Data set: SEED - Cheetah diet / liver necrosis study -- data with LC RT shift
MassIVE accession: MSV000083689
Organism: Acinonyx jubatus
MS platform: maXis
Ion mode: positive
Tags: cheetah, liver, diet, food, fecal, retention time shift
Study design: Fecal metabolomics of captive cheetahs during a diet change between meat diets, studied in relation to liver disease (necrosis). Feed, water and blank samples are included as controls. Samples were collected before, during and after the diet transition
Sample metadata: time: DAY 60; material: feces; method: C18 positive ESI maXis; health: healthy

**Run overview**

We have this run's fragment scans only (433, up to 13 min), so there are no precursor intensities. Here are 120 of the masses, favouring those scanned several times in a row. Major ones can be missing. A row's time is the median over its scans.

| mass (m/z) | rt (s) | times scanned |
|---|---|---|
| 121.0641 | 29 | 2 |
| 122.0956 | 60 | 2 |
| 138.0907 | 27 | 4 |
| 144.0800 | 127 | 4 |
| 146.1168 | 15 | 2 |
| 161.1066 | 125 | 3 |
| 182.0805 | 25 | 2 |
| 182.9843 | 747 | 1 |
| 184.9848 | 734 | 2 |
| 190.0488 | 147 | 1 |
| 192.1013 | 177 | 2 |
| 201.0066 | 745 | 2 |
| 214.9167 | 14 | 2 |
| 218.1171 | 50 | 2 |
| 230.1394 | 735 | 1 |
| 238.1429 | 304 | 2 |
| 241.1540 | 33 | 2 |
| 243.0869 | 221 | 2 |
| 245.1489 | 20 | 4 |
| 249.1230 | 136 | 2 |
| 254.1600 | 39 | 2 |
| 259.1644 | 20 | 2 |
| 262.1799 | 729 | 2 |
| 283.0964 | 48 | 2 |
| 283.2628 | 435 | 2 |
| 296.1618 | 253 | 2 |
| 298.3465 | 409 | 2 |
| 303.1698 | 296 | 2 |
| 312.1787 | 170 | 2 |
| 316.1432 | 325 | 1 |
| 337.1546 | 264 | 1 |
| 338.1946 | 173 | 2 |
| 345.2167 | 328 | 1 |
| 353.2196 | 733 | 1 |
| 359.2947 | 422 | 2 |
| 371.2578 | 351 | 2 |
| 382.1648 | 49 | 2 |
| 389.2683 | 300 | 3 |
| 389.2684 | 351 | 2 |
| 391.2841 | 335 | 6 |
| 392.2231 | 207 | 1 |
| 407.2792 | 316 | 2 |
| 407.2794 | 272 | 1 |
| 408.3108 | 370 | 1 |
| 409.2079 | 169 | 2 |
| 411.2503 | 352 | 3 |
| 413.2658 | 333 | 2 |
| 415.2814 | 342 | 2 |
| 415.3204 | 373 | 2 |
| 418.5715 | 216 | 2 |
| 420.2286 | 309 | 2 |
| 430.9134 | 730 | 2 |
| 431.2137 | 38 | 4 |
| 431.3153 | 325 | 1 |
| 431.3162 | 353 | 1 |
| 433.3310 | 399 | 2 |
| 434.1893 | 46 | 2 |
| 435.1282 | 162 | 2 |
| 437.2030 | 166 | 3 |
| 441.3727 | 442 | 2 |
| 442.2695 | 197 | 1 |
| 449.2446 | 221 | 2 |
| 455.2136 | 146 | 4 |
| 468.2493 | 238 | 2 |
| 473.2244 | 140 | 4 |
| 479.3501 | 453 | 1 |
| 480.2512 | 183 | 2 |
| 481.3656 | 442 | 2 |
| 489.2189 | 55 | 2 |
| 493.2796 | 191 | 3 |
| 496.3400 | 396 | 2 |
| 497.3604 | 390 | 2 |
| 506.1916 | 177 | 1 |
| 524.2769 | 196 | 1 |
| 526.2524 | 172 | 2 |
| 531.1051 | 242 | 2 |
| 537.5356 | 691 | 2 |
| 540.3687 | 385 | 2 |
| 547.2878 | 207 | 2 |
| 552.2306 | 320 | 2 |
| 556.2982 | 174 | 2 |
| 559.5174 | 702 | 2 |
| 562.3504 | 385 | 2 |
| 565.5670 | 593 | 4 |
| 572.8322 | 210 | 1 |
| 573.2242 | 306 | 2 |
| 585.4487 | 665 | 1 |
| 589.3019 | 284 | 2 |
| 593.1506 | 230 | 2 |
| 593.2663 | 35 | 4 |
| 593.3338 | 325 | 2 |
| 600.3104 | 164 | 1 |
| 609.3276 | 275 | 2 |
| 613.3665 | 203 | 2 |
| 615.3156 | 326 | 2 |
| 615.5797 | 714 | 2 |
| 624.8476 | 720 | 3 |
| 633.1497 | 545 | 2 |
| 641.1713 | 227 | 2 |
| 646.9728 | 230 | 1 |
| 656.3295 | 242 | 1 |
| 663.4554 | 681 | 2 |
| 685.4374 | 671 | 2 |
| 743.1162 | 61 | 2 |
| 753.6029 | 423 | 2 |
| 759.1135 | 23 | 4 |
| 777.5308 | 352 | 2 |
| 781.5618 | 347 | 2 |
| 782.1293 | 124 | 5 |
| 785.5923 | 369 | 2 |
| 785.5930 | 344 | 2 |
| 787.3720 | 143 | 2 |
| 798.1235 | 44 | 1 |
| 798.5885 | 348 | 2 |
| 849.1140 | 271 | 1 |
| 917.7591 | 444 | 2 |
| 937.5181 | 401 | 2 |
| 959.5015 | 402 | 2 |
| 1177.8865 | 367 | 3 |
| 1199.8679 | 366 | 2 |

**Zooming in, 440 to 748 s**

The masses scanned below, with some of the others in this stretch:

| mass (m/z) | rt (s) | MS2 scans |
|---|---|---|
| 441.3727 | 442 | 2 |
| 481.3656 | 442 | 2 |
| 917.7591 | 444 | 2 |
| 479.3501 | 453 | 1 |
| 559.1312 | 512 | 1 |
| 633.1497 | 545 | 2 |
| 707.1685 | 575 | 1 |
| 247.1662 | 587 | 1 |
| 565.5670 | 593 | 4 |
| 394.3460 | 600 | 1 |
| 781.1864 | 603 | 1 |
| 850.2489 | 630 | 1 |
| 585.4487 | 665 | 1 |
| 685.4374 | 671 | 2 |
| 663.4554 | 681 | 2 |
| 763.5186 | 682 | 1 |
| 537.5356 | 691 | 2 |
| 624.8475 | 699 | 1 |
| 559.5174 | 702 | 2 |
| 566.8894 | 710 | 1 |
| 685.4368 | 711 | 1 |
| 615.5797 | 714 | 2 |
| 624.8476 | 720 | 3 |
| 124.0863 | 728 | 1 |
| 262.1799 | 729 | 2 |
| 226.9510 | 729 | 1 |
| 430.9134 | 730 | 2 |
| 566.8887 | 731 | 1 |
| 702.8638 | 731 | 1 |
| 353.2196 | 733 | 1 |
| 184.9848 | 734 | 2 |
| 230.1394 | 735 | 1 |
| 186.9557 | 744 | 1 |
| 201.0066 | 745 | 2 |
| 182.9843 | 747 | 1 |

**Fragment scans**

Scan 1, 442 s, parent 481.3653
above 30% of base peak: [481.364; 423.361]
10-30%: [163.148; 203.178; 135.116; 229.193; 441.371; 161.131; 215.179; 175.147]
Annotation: Likely formula C30H50O3 ([M+Na]+, ion C30H50NaO3+). Estimated probability 0.86.
Assigned peaks:
  m/z 481.364 C30H50NaO3+ precursor
  m/z 423.361 C30H47O+
  m/z 215.179 C16H23+
  m/z 203.178 C15H23+
  m/z 175.147 C13H19+
  m/z 163.148 C12H19+
  m/z 135.116 C10H15+

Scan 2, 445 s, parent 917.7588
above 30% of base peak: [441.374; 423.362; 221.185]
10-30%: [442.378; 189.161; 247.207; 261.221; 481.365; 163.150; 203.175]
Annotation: Appears at about the same time as scan 1, and the two masses fit one molecule, C30H50O3, as [M+Na]+ there and [2M+H]+ here. That would make the ion C60H101O6+.

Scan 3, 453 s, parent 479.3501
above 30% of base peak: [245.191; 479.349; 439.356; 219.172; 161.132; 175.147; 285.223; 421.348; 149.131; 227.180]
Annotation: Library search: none. No formula scored well. By mass alone: 161.132 C12H17+, 149.131 C11H17+.

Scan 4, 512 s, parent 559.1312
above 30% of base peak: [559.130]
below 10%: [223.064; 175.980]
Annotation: Ion formula probably C25H27N4O7S2+. A better scan would help confirm this. Estimated probability 0.79.

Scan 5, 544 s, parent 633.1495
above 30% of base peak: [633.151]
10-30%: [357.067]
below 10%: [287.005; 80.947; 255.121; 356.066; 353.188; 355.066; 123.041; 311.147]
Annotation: Likely siloxane background ion. A better scan would help confirm this. Estimated probability 0.93.

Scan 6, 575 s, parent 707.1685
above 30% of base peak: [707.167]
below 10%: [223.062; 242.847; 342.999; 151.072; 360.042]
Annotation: Likely siloxane background ion. A better scan would help confirm this. Estimated probability 0.93.

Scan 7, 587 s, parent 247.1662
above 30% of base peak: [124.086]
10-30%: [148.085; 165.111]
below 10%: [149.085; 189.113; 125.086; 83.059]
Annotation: Ion formula probably C12H19N6+. Estimated probability 0.74.
Assigned peaks:
  m/z 189.113 C10H13N4+
  m/z 124.086 C6H10N3+
  m/z 83.059 C4H7N2+

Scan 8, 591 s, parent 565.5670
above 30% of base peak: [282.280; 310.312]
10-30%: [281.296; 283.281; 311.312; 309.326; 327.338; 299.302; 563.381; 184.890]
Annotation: Ion formula probably C36H73N2O2+. The call may need more than this one scan.

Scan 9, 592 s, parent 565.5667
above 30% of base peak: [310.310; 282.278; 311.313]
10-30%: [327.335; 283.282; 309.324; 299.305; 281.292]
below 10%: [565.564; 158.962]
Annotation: Likely N-[2-(hexadecanoylamino)ethyl]octadecanamide, CCCCCCCCCCCCCCCCCC(=O)NCCNC(=O)CCCCCCCCCCCCCCC or a close isomer (C36H72N2O2, [M+H]+). Estimated probability 0.72.
Assigned peaks:
  m/z 565.564 C36H73N2O2+ precursor
  m/z 327.335 C20H43N2O+
  m/z 310.310 C20H40NO+
  m/z 309.324 C20H41N2+
  m/z 299.305 C18H39N2O+
  m/z 282.278 C18H36NO+

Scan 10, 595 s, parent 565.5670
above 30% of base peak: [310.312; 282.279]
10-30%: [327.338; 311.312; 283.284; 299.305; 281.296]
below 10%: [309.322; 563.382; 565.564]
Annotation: Ion formula probably C36H73N2O2+. The call may need more than this one scan. Estimated probability 0.81.
Candidates for C36H72N2O2 [M+H]+, with the chance of each:
  11% N-[2-(hexadecanoylamino)ethyl]octadecanamide, CCCCCCCCCCCCCCCCCC(=O)NCCNC(=O)CCCCCCCCCCCCCCC
  5% CCCCCCCCCCCCCCCC(=O)NCCN(CC)C(=O)CCCCCCCCCCCCCCC (in silico)
  84% none of these
Assigned peaks:
  m/z 565.564 C36H73N2O2+ precursor
  m/z 327.338 C20H43N2O+
  m/z 299.305 C18H39N2O+
  m/z 282.279 C18H36NO+
  m/z 281.296 C18H37N2+

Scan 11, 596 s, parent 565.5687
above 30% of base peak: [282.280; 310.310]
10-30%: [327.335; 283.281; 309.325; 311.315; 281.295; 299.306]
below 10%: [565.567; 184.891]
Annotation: Likely N-[2-(hexadecanoylamino)ethyl]octadecanamide, CCCCCCCCCCCCCCCCCC(=O)NCCNC(=O)CCCCCCCCCCCCCCC or a close isomer (C36H72N2O2, [M+H]+). Estimated probability 0.73. Likely class: Fatty Acyls.
Assigned peaks:
  m/z 565.567 C36H73N2O2+ precursor
  m/z 327.335 C20H43N2O+
  m/z 310.310 C20H40NO+
  m/z 309.325 C20H41N2+
  m/z 282.280 C18H36NO+
  m/z 281.295 C18H37N2+

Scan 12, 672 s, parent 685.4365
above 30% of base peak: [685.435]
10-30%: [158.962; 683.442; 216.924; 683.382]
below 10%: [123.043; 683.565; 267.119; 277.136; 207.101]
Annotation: Ion formula probably C42H63NaO4P+. Another ion of the same compound would help confirm this.

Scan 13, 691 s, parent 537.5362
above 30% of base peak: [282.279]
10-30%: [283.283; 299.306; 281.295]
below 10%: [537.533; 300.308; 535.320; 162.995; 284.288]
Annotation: Likely formula C34H68N2O2 ([M+H]+, ion C34H69N2O2+). A better scan would help confirm this. Estimated probability 0.72.
Candidates for C34H68N2O2 [M+H]+, with the chance of each:
  32% N-[2-(hexadecanoylamino)ethyl]hexadecanamide, CCCCCCCCCCCCCCCC(=O)NCCNC(=O)CCCCCCCCCCCCCCC
  5% 2-hexyl-N-[2-(2-hexyldecanoylamino)ethyl]decanamide, CCCCCCCCC(CCCCCC)C(=O)NCCNC(=O)C(CCCCCC)CCCCCCCC
  63% none of these
Assigned peaks:
  m/z 537.533 C34H69N2O2+ precursor
  m/z 282.279 C18H36NO+
  m/z 281.295 C18H37N2+

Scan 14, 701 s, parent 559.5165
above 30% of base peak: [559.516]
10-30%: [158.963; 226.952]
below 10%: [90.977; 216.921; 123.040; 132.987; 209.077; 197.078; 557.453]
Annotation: Likely inorganic or metal-containing ion. Estimated probability 0.80.

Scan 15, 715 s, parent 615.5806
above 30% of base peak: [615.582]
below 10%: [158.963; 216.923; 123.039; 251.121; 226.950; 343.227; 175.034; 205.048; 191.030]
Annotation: Likely inorganic or metal-containing ion. A better scan would help confirm this. Estimated probability 0.78.

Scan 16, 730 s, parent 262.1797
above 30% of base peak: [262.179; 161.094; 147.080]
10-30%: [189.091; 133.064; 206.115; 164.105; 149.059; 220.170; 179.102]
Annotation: Composition C16H24NO2+; not identified further. A better scan would help confirm this.

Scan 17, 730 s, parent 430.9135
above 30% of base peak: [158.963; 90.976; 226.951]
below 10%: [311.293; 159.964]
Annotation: Likely salt cluster ion. Estimated probability 0.84.

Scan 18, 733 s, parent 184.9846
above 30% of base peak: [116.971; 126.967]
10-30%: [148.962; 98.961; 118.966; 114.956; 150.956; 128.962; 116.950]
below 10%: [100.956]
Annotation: Likely inorganic or metal-containing ion. Estimated probability 0.80.

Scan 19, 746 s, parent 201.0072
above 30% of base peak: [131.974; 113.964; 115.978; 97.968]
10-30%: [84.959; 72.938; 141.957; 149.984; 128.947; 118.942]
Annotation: Likely inorganic or metal-containing ion. Estimated probability 0.80.

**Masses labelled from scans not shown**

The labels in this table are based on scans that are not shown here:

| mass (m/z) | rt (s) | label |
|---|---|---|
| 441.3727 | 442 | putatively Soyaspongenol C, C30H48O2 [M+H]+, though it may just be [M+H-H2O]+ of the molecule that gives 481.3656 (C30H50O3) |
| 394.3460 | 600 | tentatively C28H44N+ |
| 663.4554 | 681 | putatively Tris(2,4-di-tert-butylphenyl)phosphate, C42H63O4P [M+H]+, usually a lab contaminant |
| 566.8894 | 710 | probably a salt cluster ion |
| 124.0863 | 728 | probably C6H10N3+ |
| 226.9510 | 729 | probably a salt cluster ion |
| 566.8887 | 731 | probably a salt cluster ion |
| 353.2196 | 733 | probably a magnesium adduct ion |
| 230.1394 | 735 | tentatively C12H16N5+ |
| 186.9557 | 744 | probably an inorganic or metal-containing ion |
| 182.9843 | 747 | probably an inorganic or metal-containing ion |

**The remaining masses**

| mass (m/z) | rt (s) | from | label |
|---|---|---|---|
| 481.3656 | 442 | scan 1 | probably C30H50O3 [M+Na]+ |
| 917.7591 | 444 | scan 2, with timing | probably [2M+H]+ of the molecule that gives 481.3656 (C30H50O3) |
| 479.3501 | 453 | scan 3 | no label |
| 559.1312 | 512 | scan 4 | tentatively C25H27N4O7S2+ |
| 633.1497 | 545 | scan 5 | probably a siloxane background ion |
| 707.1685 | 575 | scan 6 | probably a siloxane background ion |
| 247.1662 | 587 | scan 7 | tentatively C12H19N6+ |
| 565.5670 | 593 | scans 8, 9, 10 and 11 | likely N-[2-(hexadecanoylamino)ethyl]octadecanamide or an isomer, C36H72N2O2 [M+H]+, usually a lab contaminant |
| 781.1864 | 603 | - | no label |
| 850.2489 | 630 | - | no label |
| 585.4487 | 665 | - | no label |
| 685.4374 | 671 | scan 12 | tentatively C42H63NaO4P+ |
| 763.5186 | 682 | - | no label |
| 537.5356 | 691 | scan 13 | probably C34H68N2O2 [M+H]+ |
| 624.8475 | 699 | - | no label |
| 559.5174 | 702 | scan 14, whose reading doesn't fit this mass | no label |
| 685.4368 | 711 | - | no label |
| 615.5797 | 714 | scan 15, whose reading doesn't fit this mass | no label |
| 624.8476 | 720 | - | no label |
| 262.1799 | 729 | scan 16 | probably C16H24NO2+ |
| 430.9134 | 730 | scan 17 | probably a salt cluster ion |
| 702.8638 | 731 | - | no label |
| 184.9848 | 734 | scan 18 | probably an inorganic or metal-containing ion |
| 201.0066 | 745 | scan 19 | probably an inorganic or metal-containing ion |

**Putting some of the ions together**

- At 442 s, 2 masses probably come from one molecule, C30H50O3: 481.3656 [M+Na]+ and 917.7591 [2M+H]+.